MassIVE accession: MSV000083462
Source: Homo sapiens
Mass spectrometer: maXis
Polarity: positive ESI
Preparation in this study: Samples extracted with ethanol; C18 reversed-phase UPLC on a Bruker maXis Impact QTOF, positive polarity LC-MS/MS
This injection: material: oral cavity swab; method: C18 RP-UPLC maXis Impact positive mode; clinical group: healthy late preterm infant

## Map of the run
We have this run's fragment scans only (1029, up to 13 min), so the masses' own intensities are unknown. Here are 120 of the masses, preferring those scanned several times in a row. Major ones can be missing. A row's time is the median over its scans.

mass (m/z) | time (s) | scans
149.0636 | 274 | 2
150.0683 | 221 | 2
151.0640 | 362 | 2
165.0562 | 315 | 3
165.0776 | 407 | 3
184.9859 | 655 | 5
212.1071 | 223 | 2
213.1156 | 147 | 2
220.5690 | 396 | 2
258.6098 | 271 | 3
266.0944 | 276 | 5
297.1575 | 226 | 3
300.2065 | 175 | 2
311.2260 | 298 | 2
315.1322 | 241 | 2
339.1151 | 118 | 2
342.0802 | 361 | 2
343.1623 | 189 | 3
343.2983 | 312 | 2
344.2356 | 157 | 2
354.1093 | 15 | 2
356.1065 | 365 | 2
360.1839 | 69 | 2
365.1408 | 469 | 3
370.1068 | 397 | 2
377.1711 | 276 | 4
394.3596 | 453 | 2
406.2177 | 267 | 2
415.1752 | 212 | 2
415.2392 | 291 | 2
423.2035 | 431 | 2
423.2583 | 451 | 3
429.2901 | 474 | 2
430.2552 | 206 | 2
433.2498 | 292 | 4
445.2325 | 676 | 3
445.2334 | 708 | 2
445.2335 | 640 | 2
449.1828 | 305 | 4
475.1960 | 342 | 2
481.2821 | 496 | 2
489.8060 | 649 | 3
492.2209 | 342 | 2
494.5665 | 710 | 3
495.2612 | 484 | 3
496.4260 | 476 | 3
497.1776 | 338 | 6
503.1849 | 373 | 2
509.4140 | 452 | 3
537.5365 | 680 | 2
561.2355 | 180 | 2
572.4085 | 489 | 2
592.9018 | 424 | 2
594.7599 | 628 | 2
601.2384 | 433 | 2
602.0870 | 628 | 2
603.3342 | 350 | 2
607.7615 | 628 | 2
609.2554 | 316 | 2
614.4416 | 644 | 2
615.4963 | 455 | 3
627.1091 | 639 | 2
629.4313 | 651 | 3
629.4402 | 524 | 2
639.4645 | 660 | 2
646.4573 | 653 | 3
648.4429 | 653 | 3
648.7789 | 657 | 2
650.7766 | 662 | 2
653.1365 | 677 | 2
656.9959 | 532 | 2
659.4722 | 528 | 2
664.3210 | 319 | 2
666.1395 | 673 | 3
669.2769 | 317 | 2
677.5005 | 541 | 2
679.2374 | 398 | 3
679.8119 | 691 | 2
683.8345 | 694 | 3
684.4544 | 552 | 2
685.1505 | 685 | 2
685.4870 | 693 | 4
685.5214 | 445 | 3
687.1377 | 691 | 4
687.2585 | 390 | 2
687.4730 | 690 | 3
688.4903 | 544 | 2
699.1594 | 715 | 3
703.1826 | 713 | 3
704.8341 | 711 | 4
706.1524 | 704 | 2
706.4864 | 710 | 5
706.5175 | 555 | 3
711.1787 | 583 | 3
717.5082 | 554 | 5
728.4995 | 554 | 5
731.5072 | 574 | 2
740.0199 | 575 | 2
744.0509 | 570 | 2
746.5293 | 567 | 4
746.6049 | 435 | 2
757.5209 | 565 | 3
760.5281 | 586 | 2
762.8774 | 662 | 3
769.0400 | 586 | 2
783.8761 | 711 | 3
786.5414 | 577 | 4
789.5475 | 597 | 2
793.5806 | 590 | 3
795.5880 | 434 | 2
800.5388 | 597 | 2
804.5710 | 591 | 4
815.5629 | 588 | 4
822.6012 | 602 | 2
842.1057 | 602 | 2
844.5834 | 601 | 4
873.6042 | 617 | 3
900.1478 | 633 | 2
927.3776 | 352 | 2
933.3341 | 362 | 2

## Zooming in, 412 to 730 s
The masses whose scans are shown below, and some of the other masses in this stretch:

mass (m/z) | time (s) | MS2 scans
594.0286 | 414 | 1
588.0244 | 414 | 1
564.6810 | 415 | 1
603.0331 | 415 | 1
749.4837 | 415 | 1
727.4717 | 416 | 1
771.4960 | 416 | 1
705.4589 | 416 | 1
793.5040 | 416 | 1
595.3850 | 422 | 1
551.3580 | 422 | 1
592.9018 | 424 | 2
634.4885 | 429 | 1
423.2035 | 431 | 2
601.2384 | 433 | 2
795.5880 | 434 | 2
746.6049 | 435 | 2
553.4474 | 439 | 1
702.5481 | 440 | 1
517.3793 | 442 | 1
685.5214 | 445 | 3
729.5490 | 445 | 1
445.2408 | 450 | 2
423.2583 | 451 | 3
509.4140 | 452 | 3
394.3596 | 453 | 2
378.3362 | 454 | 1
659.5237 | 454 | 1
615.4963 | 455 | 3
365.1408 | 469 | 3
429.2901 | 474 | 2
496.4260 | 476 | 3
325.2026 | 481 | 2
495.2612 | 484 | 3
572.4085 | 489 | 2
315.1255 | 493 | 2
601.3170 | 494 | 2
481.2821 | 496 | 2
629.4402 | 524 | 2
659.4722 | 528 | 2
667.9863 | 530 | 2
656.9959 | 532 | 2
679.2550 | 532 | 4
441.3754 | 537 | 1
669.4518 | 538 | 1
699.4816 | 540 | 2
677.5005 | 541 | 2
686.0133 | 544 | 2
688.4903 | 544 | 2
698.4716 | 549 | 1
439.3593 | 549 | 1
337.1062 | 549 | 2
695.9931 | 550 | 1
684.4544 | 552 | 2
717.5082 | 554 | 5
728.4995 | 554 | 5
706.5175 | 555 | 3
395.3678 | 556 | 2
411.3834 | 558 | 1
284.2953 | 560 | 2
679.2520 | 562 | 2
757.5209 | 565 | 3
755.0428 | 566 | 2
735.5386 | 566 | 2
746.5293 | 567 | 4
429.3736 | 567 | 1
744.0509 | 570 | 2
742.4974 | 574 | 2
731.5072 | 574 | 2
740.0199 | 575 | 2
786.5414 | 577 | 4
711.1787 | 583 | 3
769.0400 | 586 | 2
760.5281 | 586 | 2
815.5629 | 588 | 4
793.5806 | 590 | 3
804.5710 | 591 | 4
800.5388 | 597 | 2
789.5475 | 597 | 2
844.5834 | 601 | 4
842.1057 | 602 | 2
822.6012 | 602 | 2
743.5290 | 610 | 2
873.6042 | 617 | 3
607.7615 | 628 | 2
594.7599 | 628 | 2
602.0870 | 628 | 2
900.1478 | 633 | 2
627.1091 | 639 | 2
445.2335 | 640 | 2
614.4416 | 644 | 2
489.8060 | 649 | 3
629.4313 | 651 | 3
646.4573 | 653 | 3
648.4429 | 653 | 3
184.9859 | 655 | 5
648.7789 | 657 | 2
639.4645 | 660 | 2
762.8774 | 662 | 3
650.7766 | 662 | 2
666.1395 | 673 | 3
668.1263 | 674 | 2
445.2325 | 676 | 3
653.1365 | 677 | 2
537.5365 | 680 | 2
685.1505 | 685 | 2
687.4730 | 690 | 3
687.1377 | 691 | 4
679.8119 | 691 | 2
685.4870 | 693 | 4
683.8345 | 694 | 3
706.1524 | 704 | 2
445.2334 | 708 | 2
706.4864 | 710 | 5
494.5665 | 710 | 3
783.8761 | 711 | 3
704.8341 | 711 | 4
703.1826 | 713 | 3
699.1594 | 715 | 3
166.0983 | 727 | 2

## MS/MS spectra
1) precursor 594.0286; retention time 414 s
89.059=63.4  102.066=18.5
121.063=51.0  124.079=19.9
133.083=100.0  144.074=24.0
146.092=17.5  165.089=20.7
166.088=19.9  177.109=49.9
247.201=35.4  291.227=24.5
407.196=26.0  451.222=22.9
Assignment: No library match. No formula scored well. Fragments with one fitting formula: 89.059 C4H9O2+.

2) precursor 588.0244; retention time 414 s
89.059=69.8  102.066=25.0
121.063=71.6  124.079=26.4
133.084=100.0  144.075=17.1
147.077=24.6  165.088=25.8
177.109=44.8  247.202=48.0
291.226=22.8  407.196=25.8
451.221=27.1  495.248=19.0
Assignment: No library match. No formula scored well. Fragments with one fitting formula: 89.059 C4H9O2+.

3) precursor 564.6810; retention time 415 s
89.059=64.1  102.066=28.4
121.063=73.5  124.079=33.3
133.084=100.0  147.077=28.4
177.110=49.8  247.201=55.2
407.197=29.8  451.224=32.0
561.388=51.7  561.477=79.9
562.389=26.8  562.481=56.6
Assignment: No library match. No formula scored well. Fragments with one fitting formula: 89.059 C4H9O2+.

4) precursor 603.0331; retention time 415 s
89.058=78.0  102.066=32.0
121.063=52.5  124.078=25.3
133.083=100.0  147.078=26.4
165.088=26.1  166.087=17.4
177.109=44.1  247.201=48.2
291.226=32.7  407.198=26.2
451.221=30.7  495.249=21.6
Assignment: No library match. No formula scored well. Fragments with one fitting formula: 89.058 C4H9O2+.

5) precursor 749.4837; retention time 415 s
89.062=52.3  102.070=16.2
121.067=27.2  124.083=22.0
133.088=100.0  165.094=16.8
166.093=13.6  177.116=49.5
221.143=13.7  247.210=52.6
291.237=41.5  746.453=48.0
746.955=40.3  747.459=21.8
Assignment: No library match. No formula scored well. Fragments with one fitting formula: 89.062 C4H9O2+.

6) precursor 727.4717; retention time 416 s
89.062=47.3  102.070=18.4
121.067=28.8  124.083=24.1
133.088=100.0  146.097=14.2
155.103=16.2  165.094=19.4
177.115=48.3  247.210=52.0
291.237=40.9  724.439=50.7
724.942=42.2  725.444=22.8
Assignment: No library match. No formula scored well. Fragments with one fitting formula: 89.062 C4H9O2+.

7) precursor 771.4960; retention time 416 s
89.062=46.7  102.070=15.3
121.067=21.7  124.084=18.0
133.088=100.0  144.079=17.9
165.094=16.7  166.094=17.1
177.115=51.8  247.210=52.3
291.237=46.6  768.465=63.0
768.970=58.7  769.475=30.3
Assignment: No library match. No formula scored well. Fragments with one fitting formula: 89.062 C4H9O2+.

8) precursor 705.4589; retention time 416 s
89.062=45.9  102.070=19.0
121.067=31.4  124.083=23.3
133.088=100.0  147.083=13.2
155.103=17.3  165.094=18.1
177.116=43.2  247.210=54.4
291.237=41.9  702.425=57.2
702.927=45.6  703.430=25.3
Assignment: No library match. No formula scored well. Fragments with one fitting formula: 89.062 C4H9O2+.

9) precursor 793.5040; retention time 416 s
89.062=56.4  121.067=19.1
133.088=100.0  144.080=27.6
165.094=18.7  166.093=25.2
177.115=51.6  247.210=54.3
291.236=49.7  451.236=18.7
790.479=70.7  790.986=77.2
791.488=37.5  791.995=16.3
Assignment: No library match. No formula scored well. Fragments with one fitting formula: 89.062 C4H9O2+.

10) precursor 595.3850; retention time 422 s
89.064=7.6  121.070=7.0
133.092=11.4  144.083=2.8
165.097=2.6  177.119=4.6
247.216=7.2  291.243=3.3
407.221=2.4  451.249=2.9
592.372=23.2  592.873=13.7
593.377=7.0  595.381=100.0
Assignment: Best ion formula, uncertain: C31H56NaO9+. This scan alone may not settle the call.

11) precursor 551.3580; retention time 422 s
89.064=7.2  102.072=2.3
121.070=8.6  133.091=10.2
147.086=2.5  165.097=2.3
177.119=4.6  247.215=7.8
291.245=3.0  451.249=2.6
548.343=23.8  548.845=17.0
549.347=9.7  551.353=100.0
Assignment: Best ion formula, uncertain: C29H52NaO8+. Another ion of the same compound would help confirm this.

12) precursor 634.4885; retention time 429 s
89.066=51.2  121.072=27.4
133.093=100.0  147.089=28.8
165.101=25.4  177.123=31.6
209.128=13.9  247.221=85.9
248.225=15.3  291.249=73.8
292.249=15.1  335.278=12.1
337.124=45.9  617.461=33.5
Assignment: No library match. No formula scored well. Neutral losses: NH3 to 617.461.

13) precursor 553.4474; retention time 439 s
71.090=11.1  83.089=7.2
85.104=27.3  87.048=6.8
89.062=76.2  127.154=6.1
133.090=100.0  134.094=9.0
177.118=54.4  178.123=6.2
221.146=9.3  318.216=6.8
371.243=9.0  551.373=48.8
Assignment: Best ion formula, uncertain: C28H61N2O8+. Another ion of the same compound would help confirm this. Much of the strong signal is not assigned to this ion.

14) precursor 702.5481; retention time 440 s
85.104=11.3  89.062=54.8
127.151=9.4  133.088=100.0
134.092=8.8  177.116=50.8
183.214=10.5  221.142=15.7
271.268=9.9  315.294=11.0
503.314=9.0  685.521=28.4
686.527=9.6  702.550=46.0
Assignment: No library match. No formula scored well. Neutral losses: NH3 to 685.521. Fragments with one fitting formula: 89.062 C4H9O2+.

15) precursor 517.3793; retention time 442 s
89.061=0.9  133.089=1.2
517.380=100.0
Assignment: Best ion formula, uncertain: C28H53O8+. Possibly formed in the source.

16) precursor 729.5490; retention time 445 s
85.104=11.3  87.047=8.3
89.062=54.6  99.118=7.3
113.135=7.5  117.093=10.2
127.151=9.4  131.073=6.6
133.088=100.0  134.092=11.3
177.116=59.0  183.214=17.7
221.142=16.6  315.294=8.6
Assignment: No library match. No formula scored well. Fragments with one fitting formula: 117.093 C6H13O2+, 99.118 C7H15+, 89.062 C4H9O2+.

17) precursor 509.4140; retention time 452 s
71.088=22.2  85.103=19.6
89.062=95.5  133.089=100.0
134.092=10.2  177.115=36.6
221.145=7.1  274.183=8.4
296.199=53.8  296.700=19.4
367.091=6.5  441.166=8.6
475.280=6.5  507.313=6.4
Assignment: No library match. No formula scored well. Fragments with one fitting formula: 89.062 C4H9O2+, 85.103 C6H13+.

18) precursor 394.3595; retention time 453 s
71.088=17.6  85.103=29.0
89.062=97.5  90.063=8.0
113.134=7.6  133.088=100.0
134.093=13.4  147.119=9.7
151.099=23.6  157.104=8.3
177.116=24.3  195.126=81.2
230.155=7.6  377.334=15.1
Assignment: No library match. No formula scored well. Neutral losses: NH3 to 377.334. Fragments with one fitting formula: 113.134 C8H17+, 85.103 C6H13+.

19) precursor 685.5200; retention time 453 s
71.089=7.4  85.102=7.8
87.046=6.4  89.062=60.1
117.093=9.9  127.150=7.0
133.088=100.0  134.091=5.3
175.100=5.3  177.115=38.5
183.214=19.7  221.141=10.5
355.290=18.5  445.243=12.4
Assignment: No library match. No formula scored well. Fragments with one fitting formula: 127.150 C9H19+, 117.093 C6H13O2+, 89.062 C4H9O2+, 87.046 C4H7O2+, 85.102 C6H13+.

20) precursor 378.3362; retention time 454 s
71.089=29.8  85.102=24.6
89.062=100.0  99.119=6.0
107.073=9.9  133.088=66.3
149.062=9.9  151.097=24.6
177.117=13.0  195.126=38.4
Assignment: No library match. No formula scored well. Fragments with one fitting formula: 99.119 C7H15+, 89.062 C4H9O2+, 85.102 C6H13+.

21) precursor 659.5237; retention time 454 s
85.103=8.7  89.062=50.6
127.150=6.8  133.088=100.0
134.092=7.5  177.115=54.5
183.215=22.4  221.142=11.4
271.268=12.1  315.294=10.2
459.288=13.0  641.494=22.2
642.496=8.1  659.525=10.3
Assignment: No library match. No formula scored well. Fragments with one fitting formula: 89.062 C4H9O2+, 85.103 C6H13+.

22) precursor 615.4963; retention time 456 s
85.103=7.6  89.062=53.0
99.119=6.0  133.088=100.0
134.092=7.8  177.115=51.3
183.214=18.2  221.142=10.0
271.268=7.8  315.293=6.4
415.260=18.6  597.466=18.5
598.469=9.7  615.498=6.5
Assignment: Best ion formula, uncertain: C37H68NaO5+. The call may need more than this one scan. Much of the strong signal is not assigned to this ion.

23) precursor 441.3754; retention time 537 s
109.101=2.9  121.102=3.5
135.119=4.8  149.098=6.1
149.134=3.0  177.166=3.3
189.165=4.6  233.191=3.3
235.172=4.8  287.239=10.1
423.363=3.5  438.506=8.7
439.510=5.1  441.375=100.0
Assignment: Composition C30H49O2+; not identified further. This scan alone may not settle the call. Confidence 0.94.
Candidates for C30H48O2 [M+H]+, with the chance of each:
  11-oxo-alpha-amyrin, CC1CCC2(C)CCC3(C)C(=CC(=O)C4C5(C)CCC(O)C(C)(C)C5CCC43C)C2C1C, p=12%
  something else, p=88%
Peaks:
  441.375 C30H49O2+ (precursor)
  423.363 C30H47O+ (H2O lost)
  287.239 C20H31O+
  235.172 C15H23O2+
  233.191 C16H25O+
  189.165 C14H21+
  177.166 C13H21+
  149.134 C11H17+
  149.098 C10H13O+
  135.119 C10H15+
  121.102 C9H13+
  109.101 C8H13+

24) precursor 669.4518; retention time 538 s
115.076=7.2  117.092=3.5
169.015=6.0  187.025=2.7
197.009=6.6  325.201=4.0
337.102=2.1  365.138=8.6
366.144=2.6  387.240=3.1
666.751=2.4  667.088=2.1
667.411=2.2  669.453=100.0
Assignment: Best ion formula, uncertain: C35H67NaO8P+. Another ion of the same compound would help confirm this.

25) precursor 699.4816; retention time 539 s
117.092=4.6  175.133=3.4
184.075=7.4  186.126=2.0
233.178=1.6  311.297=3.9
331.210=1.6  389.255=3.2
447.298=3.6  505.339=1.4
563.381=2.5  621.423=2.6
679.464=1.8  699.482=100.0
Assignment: Best ion formula, uncertain: C38H69NO8P+. The selected precursor is its M+1 isotope peak. Confidence 0.53.

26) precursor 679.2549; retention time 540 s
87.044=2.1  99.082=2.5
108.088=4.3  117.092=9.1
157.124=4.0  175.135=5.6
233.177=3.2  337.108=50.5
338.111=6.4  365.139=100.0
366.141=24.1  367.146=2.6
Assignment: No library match. Formula candidates: C28H43N2O17+ 0.08.

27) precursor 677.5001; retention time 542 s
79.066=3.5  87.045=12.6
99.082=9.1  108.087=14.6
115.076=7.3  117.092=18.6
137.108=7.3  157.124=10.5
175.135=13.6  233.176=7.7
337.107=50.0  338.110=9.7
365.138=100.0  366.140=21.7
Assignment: Best ion formula, uncertain: C37H70N2NaO7+. This scan alone may not settle the call.

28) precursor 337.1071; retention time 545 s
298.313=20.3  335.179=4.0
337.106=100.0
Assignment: Best ion formula, uncertain: C18H18NaO5+. This scan alone may not settle the call.

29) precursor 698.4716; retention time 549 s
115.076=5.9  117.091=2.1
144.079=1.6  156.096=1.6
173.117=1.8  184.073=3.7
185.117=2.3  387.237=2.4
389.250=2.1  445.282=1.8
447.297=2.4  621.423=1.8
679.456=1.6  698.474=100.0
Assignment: A weak lead: PC 30:4, C38H68NO8P, [M+H]+. This scan alone may not settle the call. Confidence 0.66.
Peaks:
  698.474 C38H69NO8P+ (precursor)
  185.117 C10H17O3+
  184.073 C5H15NO4P+
  173.117 C9H17O3+
  117.091 C6H13O2+
  115.076 C6H11O2+

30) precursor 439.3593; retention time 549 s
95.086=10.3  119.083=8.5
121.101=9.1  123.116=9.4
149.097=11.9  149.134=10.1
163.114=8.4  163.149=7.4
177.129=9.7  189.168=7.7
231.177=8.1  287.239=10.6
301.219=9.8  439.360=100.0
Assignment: Best ion formula, uncertain: C30H47O2+. Confidence 0.86.
Peaks:
  439.360 C30H47O2+ (precursor)
  301.219 C20H29O2+
  287.239 C20H31O+
  231.177 C16H23O+
  177.129 C12H17O+
  163.149 C12H19+
  149.134 C11H17+
  149.097 C10H13O+
  123.116 C9H15+
  121.101 C9H13+
  95.086 C7H11+

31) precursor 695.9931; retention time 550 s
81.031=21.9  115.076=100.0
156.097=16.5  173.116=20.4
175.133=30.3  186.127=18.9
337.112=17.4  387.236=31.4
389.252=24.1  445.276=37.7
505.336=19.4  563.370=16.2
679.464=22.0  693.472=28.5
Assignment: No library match. No formula scored well.

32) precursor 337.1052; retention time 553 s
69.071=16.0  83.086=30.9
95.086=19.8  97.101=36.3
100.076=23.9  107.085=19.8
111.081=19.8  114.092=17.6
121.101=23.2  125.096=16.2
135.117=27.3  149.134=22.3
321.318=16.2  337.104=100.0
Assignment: Best ion formula, uncertain: C18H18NaO5+. This scan alone may not settle the call. Confidence 0.83.
Peaks:
  337.104 C18H18NaO5+ (precursor)
  135.117 C10H15+
  125.096 C8H13O+
  121.101 C9H13+
  111.081 C7H11O+
  97.101 C7H13+
  95.086 C7H11+
  83.086 C6H11+
  69.071 C5H9+

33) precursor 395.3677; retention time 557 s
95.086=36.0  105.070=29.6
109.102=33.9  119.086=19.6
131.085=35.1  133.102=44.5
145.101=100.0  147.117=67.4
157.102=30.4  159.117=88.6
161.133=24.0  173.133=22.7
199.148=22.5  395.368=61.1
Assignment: Likely formula C29H50O2 ([M+H-2H2O]+, ion C29H47+). Confidence 0.90. Class: Steroids and steroid derivatives.
Peaks:
  395.368 C29H47+ (precursor)
  199.148 C15H19+
  173.133 C13H17+
  161.133 C12H17+
  159.117 C12H15+
  157.102 C12H13+
  147.117 C11H15+
  145.101 C11H13+
  133.102 C10H13+
  131.085 C10H11+
  119.086 C9H11+
  109.102 C8H13+
  105.070 C8H9+
  95.086 C7H11+

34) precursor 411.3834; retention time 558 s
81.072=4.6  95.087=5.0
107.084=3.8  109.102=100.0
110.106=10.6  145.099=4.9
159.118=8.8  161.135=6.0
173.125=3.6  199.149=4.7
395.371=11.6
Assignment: Likely formula C26H50O3 ([M+H]+, ion C26H51O3+). This scan alone may not settle the call. Confidence 0.87.
Peaks:
  159.118 C12H15+
  109.102 C8H13+
  95.087 C7H11+

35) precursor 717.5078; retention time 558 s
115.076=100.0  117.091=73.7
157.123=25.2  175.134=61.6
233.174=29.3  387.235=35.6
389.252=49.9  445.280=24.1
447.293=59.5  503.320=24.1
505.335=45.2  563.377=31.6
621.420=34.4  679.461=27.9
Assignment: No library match. Formula candidates: C39H74O9P+ 0.31.

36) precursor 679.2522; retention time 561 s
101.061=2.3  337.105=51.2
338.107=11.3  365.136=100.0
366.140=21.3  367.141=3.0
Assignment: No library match. Formula candidates: C40H39O10+ 0.15.

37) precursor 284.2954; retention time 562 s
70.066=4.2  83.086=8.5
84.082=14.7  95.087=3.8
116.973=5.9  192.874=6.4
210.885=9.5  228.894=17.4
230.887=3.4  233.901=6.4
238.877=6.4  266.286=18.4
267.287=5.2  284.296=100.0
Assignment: Likely formula C18H37NO ([M+H]+, ion C18H38NO+).

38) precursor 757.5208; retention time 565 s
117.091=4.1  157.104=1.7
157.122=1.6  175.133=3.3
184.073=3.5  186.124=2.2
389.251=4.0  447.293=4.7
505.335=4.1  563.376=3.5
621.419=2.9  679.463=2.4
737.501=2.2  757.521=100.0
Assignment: Best ion formula, uncertain: C42H75N2NaO6P+. Another ion of the same compound would help confirm this. Confidence 0.80.
Peaks:
  757.521 C42H75N2NaO6P+ (precursor)
  447.293 C20H45N2NaO5P+
  186.124 C11H17NNa+
  175.133 C9H19O3+
  157.122 C9H17O2+
  117.091 C6H13O2+

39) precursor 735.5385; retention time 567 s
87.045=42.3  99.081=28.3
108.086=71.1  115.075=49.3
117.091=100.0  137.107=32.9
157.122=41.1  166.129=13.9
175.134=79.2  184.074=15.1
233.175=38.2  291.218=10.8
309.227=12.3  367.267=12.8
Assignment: Best ion formula, uncertain: C42H76N2O6P+. This scan alone may not settle the call. Confidence 0.76.
Peaks:
  367.267 C25H35O2+
  157.122 C9H17O2+
  137.107 C8H13N2+
  117.091 C6H13O2+
  115.075 C6H11O2+
  99.081 C6H11O+
  87.045 C4H7O2+

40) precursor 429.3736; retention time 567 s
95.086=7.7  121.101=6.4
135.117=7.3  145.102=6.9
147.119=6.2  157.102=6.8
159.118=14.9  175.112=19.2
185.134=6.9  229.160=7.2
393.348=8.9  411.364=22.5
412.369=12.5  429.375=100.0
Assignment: Tentatively CCC(CCC(C)C1CCC2C3C(=O)C=C4CC(O)CCC4(C)C3CCC12C)C(C)C or a related isomer (C29H48O2, [M+H]+). Confidence 0.50.
Candidates for C29H48O2 [M+H]+, with the chance of each:
  CCC(CCC(C)C1CCC2C3C(=O)C=C4CC(O)CCC4(C)C3CCC12C)C(C)C, p=24%
  6alpha-hydroxystigmast-4-en-3-one, CCC(CCC(C)C1CCC2C3CC(O)C4=CC(=O)CCC4(C)C3CCC12C)C(C)C, p=10%
  CCC(CCC(C)C1CCC2C3C(C=O)=C4CC(O)CCC4(C)C3CCC12C)C(C)C, p=5%
  something else, p=61%
Peaks:
  429.375 C29H49O2+ (precursor)
  411.364 C29H47O+ (H2O lost)
  393.348 C29H45+ (2 H2O lost)
  229.160 C16H21O+
  185.134 C14H17+
  175.112 C12H15O+
  159.118 C12H15+
  157.102 C12H13+
  145.102 C11H13+
  135.117 C10H15+
  121.101 C9H13+
  95.086 C7H11+

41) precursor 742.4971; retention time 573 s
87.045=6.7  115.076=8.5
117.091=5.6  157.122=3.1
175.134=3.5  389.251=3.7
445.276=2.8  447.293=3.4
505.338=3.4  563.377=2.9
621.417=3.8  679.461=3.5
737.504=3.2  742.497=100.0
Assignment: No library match. Formula candidates: C40H73NO9P+ 0.11. Fragments with one fitting formula: 87.045 C4H7O2+.

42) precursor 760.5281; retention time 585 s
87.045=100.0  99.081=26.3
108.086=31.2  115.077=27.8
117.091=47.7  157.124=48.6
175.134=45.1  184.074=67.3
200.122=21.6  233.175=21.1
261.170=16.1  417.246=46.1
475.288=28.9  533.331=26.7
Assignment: Lipid: PC O-36:8 (C44H74NO7P, [M+H]+).
Peaks:
  475.288 C24H44O7P+
  233.175 C12H25O4+
  175.134 C9H19O3+
  157.124 C9H17O2+
  117.091 C6H13O2+
  115.077 C6H11O2+
  99.081 C6H11O+
  87.045 C4H7O2+

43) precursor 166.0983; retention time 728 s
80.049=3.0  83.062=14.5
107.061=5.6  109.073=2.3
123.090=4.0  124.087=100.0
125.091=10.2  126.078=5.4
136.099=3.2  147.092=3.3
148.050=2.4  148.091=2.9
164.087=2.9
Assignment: Likely formula C8H11N3O ([M+H]+, ion C8H12N3O+). Confidence 0.95.
Candidates for C8H11N3O [M+H]+, with the chance of each:
  N-(4,6-dimethylpyrimidin-2-yl)acetamide, CC(=O)Nc1nc(C)cc(C)n1, p=5%
  N-(2,5-dimethylpyrimidin-4-yl)acetamide, CC(=O)Nc1nc(C)ncc1C (in silico), p=5%
  something else, p=90%
Peaks:
  124.087 C6H10N3+ (C2H2O lost)
  123.090 C7H11N2+ (HNCO lost)
  107.061 C6H7N2+ (C2H5NO lost)
  83.062 C4H7N2+ (C4H5NO lost)

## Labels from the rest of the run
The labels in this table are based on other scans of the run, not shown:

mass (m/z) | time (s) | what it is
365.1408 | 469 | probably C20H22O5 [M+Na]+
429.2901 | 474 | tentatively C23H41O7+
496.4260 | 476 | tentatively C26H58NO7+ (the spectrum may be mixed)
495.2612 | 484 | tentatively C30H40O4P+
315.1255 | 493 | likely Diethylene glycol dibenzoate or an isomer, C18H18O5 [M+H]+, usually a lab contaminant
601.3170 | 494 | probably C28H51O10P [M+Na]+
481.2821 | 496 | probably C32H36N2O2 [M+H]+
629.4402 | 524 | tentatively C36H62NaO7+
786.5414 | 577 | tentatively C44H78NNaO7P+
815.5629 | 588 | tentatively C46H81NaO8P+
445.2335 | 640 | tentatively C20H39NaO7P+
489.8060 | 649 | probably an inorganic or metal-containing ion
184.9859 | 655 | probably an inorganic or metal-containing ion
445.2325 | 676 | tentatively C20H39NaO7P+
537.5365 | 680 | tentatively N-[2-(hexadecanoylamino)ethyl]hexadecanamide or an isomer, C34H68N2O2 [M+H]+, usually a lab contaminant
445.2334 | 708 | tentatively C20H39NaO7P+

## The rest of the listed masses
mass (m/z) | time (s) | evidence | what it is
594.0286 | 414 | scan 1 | unknown
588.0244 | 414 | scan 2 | unknown
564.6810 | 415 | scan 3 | unknown
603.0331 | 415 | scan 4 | unknown
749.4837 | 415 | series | likely an ethoxylated polymer, one of a series 44.026 Da apart in neutral mass
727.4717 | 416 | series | likely an ethoxylated polymer, one of a series 44.026 Da apart in neutral mass
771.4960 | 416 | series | likely an ethoxylated polymer, one of a series 44.026 Da apart in neutral mass
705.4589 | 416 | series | likely an ethoxylated polymer, one of a series 44.026 Da apart in neutral mass
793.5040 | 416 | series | likely an ethoxylated polymer, one of a series 44.026 Da apart in neutral mass
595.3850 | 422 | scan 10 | tentatively C31H56NaO9+
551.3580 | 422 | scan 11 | tentatively C29H52NaO8+
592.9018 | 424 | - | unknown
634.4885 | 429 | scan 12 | unknown
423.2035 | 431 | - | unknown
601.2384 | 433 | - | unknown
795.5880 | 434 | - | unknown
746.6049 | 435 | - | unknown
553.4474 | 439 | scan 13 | tentatively C28H61N2O8+ (the spectrum may be mixed)
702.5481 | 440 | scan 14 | unknown
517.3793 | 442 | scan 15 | tentatively C28H53O8+
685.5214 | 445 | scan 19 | unknown
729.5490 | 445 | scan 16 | unknown
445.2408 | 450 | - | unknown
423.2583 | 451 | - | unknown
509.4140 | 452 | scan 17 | unknown
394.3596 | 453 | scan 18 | unknown
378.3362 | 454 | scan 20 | unknown
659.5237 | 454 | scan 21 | unknown
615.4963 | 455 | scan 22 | tentatively C37H68NaO5+ (the spectrum may be mixed)
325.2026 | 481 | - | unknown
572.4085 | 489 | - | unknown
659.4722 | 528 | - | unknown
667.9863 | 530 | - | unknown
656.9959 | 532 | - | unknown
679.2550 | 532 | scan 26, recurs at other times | unknown (perhaps background, or a peak's tail)
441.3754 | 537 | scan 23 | probably C30H49O2+
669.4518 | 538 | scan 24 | tentatively C35H67NaO8P+
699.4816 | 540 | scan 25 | perhaps an isotope peak of C38H69NO8P+
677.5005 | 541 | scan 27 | tentatively C37H70N2NaO7+
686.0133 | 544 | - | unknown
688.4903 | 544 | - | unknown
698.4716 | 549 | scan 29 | tentatively PC 30:4, C38H68NO8P [M+H]+
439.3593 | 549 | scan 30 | tentatively C30H47O2+
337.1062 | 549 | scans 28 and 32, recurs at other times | tentatively C18H18NaO5+ (perhaps background, or a peak's tail)
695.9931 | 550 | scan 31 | unknown
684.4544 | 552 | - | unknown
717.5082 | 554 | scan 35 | unknown
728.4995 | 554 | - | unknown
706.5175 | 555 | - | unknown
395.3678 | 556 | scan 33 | probably C29H50O2 [M+H-2H2O]+
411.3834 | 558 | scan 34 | probably C26H50O3 [M+H]+
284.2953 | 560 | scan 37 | probably C18H37NO [M+H]+
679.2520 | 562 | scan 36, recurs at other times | unknown (perhaps background, or a peak's tail)
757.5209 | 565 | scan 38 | tentatively C42H75N2NaO6P+
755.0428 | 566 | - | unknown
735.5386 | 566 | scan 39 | tentatively C42H76N2O6P+
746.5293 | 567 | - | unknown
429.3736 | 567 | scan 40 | tentatively CCC(CCC(C)C1CCC2C3C(=O)C=C4CC(O)CCC4(C)C3CCC12C)C(C)C or an isomer, C29H48O2 [M+H]+
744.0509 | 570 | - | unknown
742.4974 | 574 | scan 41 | unknown
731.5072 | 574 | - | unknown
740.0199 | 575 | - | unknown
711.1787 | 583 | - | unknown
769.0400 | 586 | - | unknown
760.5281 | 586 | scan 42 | PC O-36:8, C44H74NO7P [M+H]+
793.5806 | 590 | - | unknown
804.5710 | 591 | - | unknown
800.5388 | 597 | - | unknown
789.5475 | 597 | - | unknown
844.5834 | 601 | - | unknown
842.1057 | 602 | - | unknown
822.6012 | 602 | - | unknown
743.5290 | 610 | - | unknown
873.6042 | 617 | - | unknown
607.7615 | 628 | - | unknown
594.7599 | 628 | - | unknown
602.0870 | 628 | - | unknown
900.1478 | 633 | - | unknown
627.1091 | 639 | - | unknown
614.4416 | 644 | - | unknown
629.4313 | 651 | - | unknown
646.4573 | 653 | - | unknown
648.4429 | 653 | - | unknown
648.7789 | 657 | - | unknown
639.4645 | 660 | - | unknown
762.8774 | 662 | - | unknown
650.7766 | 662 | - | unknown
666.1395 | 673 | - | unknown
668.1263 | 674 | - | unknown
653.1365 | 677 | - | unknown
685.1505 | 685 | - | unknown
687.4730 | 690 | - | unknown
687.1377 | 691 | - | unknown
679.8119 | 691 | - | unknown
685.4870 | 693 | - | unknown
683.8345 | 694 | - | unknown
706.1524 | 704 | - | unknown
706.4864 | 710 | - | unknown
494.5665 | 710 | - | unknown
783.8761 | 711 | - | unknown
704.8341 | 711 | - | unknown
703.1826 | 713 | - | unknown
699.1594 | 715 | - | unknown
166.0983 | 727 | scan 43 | probably C8H11N3O [M+H]+